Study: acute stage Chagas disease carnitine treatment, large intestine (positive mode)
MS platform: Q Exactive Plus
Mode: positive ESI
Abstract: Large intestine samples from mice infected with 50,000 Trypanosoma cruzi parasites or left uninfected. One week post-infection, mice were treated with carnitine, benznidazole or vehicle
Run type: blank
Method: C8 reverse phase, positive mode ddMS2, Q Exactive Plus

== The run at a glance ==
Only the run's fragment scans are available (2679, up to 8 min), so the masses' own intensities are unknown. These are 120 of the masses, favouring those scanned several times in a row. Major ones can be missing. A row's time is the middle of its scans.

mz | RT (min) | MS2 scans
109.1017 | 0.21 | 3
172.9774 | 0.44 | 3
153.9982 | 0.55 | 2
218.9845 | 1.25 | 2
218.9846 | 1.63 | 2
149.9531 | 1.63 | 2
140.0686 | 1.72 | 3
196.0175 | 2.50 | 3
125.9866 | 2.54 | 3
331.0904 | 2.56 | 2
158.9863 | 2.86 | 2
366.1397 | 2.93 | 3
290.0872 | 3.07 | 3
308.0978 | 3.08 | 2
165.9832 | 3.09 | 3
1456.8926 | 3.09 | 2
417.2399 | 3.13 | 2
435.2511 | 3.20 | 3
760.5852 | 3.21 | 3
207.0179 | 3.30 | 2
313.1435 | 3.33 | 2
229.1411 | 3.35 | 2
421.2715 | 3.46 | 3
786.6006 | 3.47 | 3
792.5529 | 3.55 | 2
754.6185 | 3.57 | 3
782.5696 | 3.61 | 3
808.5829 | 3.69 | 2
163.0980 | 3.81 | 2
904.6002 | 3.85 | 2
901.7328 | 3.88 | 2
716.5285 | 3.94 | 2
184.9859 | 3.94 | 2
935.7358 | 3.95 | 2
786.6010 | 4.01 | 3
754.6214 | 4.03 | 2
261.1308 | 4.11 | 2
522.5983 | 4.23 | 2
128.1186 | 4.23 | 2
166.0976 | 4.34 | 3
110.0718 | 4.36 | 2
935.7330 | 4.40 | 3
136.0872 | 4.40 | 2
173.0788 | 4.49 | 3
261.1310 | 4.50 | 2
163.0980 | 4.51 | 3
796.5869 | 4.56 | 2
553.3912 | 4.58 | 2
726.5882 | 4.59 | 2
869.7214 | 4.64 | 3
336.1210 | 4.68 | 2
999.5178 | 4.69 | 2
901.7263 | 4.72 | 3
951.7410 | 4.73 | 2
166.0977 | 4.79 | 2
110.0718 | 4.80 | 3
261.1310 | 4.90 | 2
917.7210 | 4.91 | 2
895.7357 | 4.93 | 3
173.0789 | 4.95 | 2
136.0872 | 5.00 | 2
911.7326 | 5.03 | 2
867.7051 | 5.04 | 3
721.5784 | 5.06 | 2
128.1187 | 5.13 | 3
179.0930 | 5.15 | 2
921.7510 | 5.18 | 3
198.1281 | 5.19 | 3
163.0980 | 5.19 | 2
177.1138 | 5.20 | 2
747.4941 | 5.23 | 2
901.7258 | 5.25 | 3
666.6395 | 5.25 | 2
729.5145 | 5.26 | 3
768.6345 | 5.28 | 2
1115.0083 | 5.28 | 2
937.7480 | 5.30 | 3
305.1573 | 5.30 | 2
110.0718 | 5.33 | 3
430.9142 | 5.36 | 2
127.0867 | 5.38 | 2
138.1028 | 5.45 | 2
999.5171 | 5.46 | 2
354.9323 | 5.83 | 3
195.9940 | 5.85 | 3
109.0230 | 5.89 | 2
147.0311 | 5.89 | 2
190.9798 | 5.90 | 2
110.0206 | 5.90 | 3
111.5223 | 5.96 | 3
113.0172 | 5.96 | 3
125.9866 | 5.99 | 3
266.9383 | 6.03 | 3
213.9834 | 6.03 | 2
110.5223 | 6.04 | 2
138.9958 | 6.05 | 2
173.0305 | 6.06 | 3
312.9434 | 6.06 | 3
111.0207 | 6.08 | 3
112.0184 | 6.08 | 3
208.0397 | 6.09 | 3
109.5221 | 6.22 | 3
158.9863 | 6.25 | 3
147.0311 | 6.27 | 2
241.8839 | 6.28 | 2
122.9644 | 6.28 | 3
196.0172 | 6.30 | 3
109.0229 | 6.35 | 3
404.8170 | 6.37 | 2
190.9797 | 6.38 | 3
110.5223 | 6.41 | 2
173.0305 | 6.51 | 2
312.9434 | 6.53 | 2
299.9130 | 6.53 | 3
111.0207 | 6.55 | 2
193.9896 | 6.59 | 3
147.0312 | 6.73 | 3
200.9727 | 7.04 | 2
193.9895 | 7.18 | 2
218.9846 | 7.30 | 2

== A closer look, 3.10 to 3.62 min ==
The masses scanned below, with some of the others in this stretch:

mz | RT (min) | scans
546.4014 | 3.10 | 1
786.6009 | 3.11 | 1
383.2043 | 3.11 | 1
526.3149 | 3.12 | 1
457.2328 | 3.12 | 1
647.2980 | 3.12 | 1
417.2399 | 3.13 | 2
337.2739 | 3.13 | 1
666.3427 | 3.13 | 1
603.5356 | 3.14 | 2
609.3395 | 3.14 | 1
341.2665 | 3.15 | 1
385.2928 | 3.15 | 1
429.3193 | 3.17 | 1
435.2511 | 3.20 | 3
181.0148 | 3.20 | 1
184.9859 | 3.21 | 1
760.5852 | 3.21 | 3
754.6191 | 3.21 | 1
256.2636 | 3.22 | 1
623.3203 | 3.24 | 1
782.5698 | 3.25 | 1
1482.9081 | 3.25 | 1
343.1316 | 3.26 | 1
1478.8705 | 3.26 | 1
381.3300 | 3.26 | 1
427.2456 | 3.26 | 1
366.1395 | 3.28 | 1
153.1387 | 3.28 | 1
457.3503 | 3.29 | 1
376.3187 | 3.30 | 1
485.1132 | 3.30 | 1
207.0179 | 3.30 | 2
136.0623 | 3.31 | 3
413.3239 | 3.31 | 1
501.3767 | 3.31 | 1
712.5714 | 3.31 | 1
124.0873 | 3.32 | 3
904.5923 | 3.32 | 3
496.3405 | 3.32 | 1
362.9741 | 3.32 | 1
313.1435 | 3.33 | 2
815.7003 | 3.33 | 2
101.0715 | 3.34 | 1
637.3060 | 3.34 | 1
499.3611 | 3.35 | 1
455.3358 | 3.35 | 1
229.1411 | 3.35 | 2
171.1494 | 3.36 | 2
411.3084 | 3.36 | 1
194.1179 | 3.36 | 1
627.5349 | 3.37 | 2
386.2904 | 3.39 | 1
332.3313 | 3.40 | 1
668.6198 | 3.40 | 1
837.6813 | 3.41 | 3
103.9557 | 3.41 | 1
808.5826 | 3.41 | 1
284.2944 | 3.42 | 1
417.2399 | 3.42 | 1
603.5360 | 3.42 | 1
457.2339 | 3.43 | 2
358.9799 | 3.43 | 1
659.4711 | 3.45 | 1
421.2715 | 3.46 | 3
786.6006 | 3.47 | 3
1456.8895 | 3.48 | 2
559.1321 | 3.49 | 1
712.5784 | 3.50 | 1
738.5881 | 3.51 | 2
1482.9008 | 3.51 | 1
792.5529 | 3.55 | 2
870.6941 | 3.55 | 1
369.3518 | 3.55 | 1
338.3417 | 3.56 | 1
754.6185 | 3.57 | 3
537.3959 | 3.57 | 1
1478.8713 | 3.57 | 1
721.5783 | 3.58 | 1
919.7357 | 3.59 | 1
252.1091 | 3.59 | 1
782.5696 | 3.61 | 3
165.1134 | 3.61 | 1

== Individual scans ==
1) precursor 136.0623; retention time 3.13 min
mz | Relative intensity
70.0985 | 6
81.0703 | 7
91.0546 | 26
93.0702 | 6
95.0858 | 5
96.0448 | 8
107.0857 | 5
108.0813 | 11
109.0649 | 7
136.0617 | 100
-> The ion is C5H6N5+. A better scan would help confirm this.

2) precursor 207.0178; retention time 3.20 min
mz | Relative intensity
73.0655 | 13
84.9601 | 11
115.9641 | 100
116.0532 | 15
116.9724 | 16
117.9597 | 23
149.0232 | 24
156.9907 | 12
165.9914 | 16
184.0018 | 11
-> No confident match or formula.

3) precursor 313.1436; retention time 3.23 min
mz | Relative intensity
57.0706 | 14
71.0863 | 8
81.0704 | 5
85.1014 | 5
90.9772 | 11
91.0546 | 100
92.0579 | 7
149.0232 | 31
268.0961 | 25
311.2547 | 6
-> [M+H]+ of C19H20O4; probably Benzyl butyl phthalate, CCCCOC(=O)c1ccccc1C(=O)OCc1ccccc1 or a near isomer. Class: Benzene and substituted derivatives.
Peak formulas, by exact mass:
149.0232: C8H5O3+
91.0546: C7H7+
85.1014: C6H13+
81.0704: C6H9+
71.0863: C5H11+
57.0706: C4H9+
Candidates for C19H20O4 [M+H]+, with the chance of each:
Benzyl butyl phthalate, CCCCOC(=O)c1ccccc1C(=O)OCc1ccccc1: 35%
something else: 65%

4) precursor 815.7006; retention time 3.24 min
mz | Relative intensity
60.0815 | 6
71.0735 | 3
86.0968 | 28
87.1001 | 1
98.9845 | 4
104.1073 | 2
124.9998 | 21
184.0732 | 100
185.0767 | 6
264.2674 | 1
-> Lipid: SM 42:1;O2 (C47H95N2O6P, [M+H]+). Sum composition; the individual chains are not resolved.
Peak formulas, by exact mass:
184.0732: C5H15NO4P+
124.9998: C2H6O4P+
86.0968: C5H12N+
60.0815: C3H10N+

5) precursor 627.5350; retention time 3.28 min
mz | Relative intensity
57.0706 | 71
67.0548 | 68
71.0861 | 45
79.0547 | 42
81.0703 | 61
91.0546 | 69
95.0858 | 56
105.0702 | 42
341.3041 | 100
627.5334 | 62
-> Best ion formula, uncertain: C41H71O4+.
Peak formulas, by exact mass:
627.5334: precursor
105.0702: C8H9+
95.0858: C7H11+
91.0546: C7H7+
81.0703: C6H9+
79.0547: C6H7+
71.0861: C5H11+
67.0548: C5H7+
57.0706: C4H9+

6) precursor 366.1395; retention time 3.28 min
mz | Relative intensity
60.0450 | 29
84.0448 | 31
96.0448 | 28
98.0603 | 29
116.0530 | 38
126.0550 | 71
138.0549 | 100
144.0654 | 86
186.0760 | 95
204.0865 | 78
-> The ion is C14H24NO10+.
Peak formulas, by exact mass:
204.0865: C8H14NO5+
186.0760: C8H12NO4+
144.0654: C6H10NO3+
138.0549: C7H8NO2+
126.0550: C6H8NO2+
98.0603: C5H8NO+
96.0448: C5H6NO+
84.0448: C4H6NO+
60.0450: C2H6NO+

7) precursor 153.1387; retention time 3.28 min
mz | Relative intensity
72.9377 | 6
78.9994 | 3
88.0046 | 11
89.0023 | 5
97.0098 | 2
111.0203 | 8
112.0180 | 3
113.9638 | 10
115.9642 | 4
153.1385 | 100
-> The ion is C9H17N2+. This ion alone may not settle the call.

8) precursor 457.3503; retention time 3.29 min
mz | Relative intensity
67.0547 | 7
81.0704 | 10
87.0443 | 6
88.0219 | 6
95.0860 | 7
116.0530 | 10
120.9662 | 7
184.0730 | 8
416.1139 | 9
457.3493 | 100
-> Fragments with one fitting formula: 95.0860 C7H11+, 87.0443 C4H7O2+, 81.0704 C6H9+, 67.0547 C5H7+.

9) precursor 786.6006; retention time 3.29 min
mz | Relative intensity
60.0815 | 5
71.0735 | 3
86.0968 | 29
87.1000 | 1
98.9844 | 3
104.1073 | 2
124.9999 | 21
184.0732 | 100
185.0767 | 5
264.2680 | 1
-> Level 3: PC 36:2 | C44H84NO8P | [M+H]+.
Peak formulas, by exact mass:
184.0732: C5H15NO4P+
124.9999: C2H6O4P+
86.0968: C5H12N+
60.0815: C3H10N+

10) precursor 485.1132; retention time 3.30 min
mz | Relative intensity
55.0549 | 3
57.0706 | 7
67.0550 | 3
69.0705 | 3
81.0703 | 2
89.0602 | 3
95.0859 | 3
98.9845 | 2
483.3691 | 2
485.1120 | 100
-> Best ion formula, uncertain: C24H27ClKO6+.
Peak formulas, by exact mass:
485.1120: precursor
95.0859: C7H11+
81.0703: C6H9+
69.0705: C5H9+
67.0550: C5H7+
57.0706: C4H9+
55.0549: C4H7+
Candidates for C24H27ClO6 [M+K]+, with the chance of each:
Enavogliflozin, OCC1OC(c2cc(Cc3ccc(C4CC4)cc3)c(Cl)c3c2CCO3)C(O)C(O)C1O: 19%
something else: 81%

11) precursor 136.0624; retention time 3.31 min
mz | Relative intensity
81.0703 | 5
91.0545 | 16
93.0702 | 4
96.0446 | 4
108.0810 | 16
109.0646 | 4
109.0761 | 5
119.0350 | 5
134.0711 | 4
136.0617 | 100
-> The ion is C5H6N5+.

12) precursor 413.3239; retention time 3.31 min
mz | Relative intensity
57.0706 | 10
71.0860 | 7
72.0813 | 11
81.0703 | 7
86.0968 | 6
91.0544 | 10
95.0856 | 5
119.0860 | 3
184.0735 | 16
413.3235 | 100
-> Fragments with one fitting formula: 119.0860 C9H11+, 95.0856 C7H11+, 91.0544 C7H7+, 86.0968 C5H12N+, 81.0703 C6H9+, 72.0813 C4H10N+, 71.0860 C5H11+, 57.0706 C4H9+.

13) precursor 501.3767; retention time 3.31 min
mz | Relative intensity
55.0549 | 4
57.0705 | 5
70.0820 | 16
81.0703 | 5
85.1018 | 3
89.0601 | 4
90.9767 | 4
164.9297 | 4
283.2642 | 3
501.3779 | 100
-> Fragments with one fitting formula: 89.0601 C4H9O2+, 85.1018 C6H13+, 81.0703 C6H9+, 57.0705 C4H9+, 55.0549 C4H7+.

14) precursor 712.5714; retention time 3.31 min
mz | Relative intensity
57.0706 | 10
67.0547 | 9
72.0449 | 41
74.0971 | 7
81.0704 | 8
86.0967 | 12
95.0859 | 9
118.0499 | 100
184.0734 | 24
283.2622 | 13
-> Fragments with one fitting formula: 118.0499 C4H8NO3+, 95.0859 C7H11+, 86.0967 C5H12N+, 81.0704 C6H9+, 74.0971 C4H12N+, 72.0449 C3H6NO+, 67.0547 C5H7+, 57.0706 C4H9+.

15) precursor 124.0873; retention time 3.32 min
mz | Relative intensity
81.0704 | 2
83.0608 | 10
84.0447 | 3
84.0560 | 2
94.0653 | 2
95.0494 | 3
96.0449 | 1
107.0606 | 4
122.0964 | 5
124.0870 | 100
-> The ion is C6H10N3+.

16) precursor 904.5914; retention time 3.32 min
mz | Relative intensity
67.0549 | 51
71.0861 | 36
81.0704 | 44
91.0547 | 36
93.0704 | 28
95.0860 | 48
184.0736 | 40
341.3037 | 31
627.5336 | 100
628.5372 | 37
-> Best ion formula, uncertain: C47H87NO13P+.
Peak formulas, by exact mass:
627.5336: C41H71O4+
184.0736: C5H15NO4P+
95.0860: C7H11+
93.0704: C7H9+
91.0547: C7H7+
81.0704: C6H9+
71.0861: C5H11+
67.0549: C5H7+

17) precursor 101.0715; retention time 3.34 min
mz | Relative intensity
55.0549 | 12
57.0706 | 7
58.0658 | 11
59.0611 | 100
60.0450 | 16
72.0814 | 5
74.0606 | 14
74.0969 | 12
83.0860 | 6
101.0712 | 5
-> Likely formula C4H8N2O ([M+H]+, ion C4H9N2O+).
Peak formulas, by exact mass:
101.0712: precursor
74.0606: C3H8NO+ (HCN lost)
60.0450: C2H6NO+ (C2H3N lost)
59.0611: C2H7N2+ (C2H2O lost)
58.0658: C3H8N+ (HNCO lost)
Candidates for C4H8N2O [M+H]+, with the chance of each:
CC(=O)N(C)C=N (in silico): 20%
something else: 80%

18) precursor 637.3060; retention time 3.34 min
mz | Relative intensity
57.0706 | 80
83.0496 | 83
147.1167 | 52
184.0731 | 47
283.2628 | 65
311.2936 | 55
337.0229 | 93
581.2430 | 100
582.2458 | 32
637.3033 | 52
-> Precursor loses C4H8 to 581.2430. Fragments with one fitting formula: 147.1167 C11H15+, 83.0496 C5H7O+, 57.0706 C4H9+.

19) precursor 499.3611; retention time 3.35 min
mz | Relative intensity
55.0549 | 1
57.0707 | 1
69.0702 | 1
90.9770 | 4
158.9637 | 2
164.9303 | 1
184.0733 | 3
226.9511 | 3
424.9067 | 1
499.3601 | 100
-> Fragments with one fitting formula: 69.0702 C5H9+, 57.0707 C4H9+, 55.0549 C4H7+.

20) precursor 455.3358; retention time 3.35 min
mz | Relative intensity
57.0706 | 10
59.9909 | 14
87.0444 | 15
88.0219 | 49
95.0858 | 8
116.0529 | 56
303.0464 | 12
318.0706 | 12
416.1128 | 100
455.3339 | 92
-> Fragments with one fitting formula: 95.0858 C7H11+, 87.0444 C4H7O2+, 57.0706 C4H9+.

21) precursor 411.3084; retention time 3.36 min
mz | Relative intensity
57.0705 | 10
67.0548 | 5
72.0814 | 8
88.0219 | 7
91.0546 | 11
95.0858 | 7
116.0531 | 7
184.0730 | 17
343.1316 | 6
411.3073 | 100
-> Fragments with one fitting formula: 95.0858 C7H11+, 91.0546 C7H7+, 72.0814 C4H10N+, 67.0548 C5H7+, 57.0705 C4H9+.

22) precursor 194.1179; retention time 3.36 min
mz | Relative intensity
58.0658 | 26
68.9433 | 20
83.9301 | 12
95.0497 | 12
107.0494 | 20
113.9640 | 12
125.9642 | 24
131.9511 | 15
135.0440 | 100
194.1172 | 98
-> Likely formula C11H15NO2 ([M+H]+, ion C11H16NO2+).
Peak formulas, by exact mass:
194.1172: precursor
135.0440: C8H7O2+ (C3H9N lost)
107.0494: C7H7O+ (C4H9NO lost)
95.0497: C6H7O+ (C5H9NO lost)
58.0658: C3H8N+

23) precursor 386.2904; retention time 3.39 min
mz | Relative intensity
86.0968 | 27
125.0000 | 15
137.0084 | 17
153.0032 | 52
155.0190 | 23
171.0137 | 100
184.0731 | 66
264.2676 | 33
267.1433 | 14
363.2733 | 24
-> Fragments with one fitting formula: 86.0968 C5H12N+.

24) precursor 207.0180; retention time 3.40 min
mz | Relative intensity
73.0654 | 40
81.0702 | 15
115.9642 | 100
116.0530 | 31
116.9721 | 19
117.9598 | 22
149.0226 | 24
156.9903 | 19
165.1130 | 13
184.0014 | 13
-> No annotation.

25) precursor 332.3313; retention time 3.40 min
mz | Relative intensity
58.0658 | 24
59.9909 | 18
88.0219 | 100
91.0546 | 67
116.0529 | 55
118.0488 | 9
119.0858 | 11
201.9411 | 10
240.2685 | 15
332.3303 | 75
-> The ion is C23H42N+.

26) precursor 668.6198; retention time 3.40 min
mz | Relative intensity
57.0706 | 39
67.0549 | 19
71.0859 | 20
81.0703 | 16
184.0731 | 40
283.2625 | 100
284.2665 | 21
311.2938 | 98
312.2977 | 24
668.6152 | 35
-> Fragments with one fitting formula: 81.0703 C6H9+, 71.0859 C5H11+, 67.0549 C5H7+, 57.0706 C4H9+.

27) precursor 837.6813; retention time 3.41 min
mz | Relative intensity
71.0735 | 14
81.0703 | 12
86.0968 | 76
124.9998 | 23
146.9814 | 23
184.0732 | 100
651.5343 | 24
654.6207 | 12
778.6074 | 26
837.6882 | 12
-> The ion is C47H95N2NaO6P+. This ion alone may not settle the call.
Peak formulas, by exact mass:
837.6882: precursor
778.6074: C44H86NNaO6P+ (C3H9N lost)
654.6207: C44H80NO2+
146.9814: C2H5NaO4P+
86.0968: C5H12N+
81.0703: C6H9+

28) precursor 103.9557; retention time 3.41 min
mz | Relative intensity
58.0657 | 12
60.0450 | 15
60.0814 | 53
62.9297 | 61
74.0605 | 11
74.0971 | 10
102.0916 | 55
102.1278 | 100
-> Not annotated.

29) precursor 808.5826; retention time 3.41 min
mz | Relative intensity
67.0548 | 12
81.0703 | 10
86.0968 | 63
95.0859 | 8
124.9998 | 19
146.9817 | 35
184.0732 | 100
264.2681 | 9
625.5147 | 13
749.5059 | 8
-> Elutes with scan 9, and together they fit one molecule, C44H84NO8P, as [M+H]+ there and [M+Na]+ here. That would make the ion C44H84NNaO8P+.
Peak formulas, by exact mass:
264.2681: C18H34N+
146.9817: C2H5NaO4P+
95.0859: C7H11+
86.0968: C5H12N+
81.0703: C6H9+
67.0548: C5H7+

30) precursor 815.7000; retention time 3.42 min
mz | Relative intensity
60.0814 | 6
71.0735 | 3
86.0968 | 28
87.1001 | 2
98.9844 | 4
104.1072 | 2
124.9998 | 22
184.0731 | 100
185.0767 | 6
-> sphingomyelin; SM 42:1;O2; C47H95N2O6P; [M+H]+.
Peak formulas, by exact mass:
184.0731: C5H15NO4P+
124.9998: C2H6O4P+
86.0968: C5H12N+
60.0814: C3H10N+

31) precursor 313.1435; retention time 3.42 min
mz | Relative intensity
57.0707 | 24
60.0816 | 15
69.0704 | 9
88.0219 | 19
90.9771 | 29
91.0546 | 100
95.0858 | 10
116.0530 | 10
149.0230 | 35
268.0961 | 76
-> Best ion formula, uncertain: C19H21O4+. This spectrum alone may not be enough to confirm it.
Peak formulas, by exact mass:
149.0230: C8H5O3+
95.0858: C7H11+
91.0546: C7H7+
69.0704: C5H9+
57.0707: C4H9+
Candidates for C19H20O4 [M+H]+, with the chance of each:
Benzyl butyl phthalate, CCCCOC(=O)c1ccccc1C(=O)OCc1ccccc1: 19%
something else: 81%

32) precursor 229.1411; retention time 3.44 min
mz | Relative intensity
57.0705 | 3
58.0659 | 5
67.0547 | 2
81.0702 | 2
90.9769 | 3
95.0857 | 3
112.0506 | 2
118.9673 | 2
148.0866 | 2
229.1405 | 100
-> Likely formula C10H22O4 ([M+Na]+, ion C10H22NaO4+). This ion alone may not settle the call.
Peak formulas, by exact mass:
229.1405: precursor
95.0857: C7H11+
81.0702: C6H9+
67.0547: C5H7+
57.0705: C4H9+

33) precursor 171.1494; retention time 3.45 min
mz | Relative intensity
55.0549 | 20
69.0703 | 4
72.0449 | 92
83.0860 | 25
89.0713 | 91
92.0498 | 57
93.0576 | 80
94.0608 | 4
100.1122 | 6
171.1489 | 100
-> Likely formula C9H18N2O ([M+H]+, ion C9H19N2O+).
Peak formulas, by exact mass:
171.1489: precursor
100.1122: C6H14N+ (C3H5NO lost)
93.0576: C6H7N+•
92.0498: C6H6N+
89.0713: C3H9N2O+ (C6H10 lost)
83.0860: C6H11+ (C3H8N2O lost)
72.0449: C3H6NO+ (C6H13N lost)
69.0703: C5H9+
55.0549: C4H7+
Candidates for C9H18N2O [M+H]+, with the chance of each:
3-Cyclohexyl-1,1-dimethylurea, CN(C)C(=O)NC1CCCCC1: 32%
something else: 68%

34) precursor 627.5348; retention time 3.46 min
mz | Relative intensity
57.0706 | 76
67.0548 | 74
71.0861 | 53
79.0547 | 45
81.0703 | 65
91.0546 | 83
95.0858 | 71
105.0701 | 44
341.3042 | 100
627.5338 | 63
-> Best ion formula, uncertain: C41H71O4+.
Peak formulas, by exact mass:
627.5338: precursor
105.0701: C8H9+
95.0858: C7H11+
91.0546: C7H7+
81.0703: C6H9+
79.0547: C6H7+
71.0861: C5H11+
67.0548: C5H7+
57.0706: C4H9+

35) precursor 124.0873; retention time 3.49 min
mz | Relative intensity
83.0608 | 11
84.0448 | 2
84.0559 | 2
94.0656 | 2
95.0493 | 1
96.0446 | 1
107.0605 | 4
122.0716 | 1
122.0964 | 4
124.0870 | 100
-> The ion is C6H10N3+.
Peak formulas, by exact mass:
124.0870: precursor
107.0605: C6H7N2+ (NH3 lost)
84.0559: C3H6N3+ (C3H4 lost)
83.0608: C4H7N2+ (C2H3N lost)

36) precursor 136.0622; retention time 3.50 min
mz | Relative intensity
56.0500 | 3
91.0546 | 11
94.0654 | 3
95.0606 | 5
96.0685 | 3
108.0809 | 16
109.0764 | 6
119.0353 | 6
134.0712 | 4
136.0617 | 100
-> Best ion formula, uncertain: C5H6N5+.

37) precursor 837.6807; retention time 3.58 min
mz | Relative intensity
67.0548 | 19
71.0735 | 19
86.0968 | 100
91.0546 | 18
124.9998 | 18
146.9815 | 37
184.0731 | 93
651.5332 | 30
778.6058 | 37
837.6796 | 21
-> Best ion formula, uncertain: C47H95N2NaO6P+. A better scan would help confirm this.
Peak formulas, by exact mass:
837.6796: precursor
146.9815: C2H5NaO4P+
91.0546: C7H7+
86.0968: C5H12N+
67.0548: C5H7+

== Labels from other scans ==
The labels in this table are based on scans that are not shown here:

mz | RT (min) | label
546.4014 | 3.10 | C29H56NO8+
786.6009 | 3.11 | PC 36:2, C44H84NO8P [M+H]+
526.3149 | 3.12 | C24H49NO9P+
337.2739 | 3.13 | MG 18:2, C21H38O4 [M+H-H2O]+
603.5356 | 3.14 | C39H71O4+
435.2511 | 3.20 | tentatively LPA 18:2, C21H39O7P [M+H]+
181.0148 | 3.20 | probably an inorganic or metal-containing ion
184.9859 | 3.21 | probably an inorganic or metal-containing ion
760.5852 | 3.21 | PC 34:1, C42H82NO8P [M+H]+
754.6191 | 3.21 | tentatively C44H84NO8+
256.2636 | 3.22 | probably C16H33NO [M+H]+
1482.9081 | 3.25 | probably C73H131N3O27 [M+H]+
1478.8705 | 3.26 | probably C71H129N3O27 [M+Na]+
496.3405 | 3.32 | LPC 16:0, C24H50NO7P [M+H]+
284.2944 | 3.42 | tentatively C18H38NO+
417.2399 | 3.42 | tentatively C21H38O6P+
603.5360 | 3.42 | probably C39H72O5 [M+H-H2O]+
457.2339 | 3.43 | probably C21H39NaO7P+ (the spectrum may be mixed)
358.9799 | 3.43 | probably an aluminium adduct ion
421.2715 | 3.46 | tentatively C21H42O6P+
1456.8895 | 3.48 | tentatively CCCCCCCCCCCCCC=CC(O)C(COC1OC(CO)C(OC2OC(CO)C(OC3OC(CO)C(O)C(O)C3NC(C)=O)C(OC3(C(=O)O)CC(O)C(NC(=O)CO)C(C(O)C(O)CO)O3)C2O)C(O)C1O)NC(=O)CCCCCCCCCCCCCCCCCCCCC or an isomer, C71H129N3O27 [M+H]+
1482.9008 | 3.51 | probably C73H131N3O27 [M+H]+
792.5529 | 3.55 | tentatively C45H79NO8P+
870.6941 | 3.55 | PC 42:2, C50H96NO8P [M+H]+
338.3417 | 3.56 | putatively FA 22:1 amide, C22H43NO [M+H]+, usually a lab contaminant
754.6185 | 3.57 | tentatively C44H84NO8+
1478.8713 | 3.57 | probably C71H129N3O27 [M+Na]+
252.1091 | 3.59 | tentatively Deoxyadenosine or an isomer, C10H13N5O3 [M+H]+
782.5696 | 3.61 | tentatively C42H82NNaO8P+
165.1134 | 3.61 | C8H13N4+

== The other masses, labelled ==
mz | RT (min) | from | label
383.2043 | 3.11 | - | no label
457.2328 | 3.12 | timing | probably [M+Na]+ of the molecule that gives 435.2511 (tentatively LPA 18:2)
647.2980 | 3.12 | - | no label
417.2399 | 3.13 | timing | probably [M+H-H2O]+ of the molecule that gives 435.2511 (tentatively LPA 18:2)
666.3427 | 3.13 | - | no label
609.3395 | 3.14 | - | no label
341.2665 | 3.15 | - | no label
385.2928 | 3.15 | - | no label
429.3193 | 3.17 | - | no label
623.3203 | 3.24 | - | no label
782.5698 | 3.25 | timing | probably [M+Na]+ of the molecule that gives 760.5852 (PC 34:1)
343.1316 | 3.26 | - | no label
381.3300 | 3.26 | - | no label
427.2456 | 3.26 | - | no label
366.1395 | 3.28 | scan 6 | C14H24NO10+
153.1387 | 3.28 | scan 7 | probably C9H17N2+
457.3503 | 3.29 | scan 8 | no label
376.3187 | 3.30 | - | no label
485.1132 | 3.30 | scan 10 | tentatively C24H27ClKO6+
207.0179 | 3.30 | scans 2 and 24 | no label
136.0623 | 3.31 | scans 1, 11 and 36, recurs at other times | probably C5H6N5+ (perhaps background, or a peak's tail)
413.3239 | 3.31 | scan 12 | no label
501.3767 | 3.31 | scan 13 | no label
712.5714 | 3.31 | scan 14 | no label
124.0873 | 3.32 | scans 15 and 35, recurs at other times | probably C6H10N3+ (perhaps background, or a peak's tail)
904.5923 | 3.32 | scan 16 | tentatively C47H87NO13P+
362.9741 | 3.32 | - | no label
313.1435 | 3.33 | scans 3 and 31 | likely Benzyl butyl phthalate or an isomer, C19H20O4 [M+H]+, usually a lab contaminant
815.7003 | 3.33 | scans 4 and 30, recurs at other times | SM 42:1;O2, C47H95N2O6P [M+H]+ (perhaps background, or a peak's tail)
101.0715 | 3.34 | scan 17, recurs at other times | probably C4H8N2O [M+H]+ (perhaps background, or a peak's tail)
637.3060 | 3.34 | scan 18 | no label
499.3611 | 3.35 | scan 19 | no label
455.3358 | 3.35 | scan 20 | no label
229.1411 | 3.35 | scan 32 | probably C10H22O4 [M+Na]+
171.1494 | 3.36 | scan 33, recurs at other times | probably C9H18N2O [M+H]+ (perhaps background, or a peak's tail)
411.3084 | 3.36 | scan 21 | no label
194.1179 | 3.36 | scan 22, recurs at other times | probably C11H15NO2 [M+H]+ (perhaps background, or a peak's tail)
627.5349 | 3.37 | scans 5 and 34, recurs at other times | tentatively C41H71O4+ (perhaps background, or a peak's tail)
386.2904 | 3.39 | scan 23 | no label
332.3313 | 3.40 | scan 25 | probably C23H42N+
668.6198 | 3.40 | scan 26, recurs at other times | no label (perhaps background, or a peak's tail)
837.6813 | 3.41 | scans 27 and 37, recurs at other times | probably C47H95N2NaO6P+ (perhaps background, or a peak's tail)
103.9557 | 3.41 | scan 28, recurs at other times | no label (perhaps background, or a peak's tail)
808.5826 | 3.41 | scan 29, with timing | probably [M+Na]+ of the molecule that gives 786.6006 (PC 36:2)
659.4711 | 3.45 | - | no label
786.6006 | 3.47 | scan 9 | PC 36:2, C44H84NO8P [M+H]+
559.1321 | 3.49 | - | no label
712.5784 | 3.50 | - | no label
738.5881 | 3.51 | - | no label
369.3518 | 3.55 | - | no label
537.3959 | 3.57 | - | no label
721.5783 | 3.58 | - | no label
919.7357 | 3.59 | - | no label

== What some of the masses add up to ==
- At 3.20 min, 3 masses probably come from one molecule, tentatively LPA 18:2 (C21H39O7P): 435.2511 [M+H]+, 457.2328 [M+Na]+ and 417.2399 [M+H-H2O]+.
- At 3.21 min, 2 masses probably come from one molecule, PC 34:1 (C42H82NO8P): 760.5852 [M+H]+ and 782.5698 [M+Na]+.
- At 3.47 min, 2 masses probably come from one molecule, PC 36:2 (C44H84NO8P): 786.6006 [M+H]+ and 808.5826 [M+Na]+.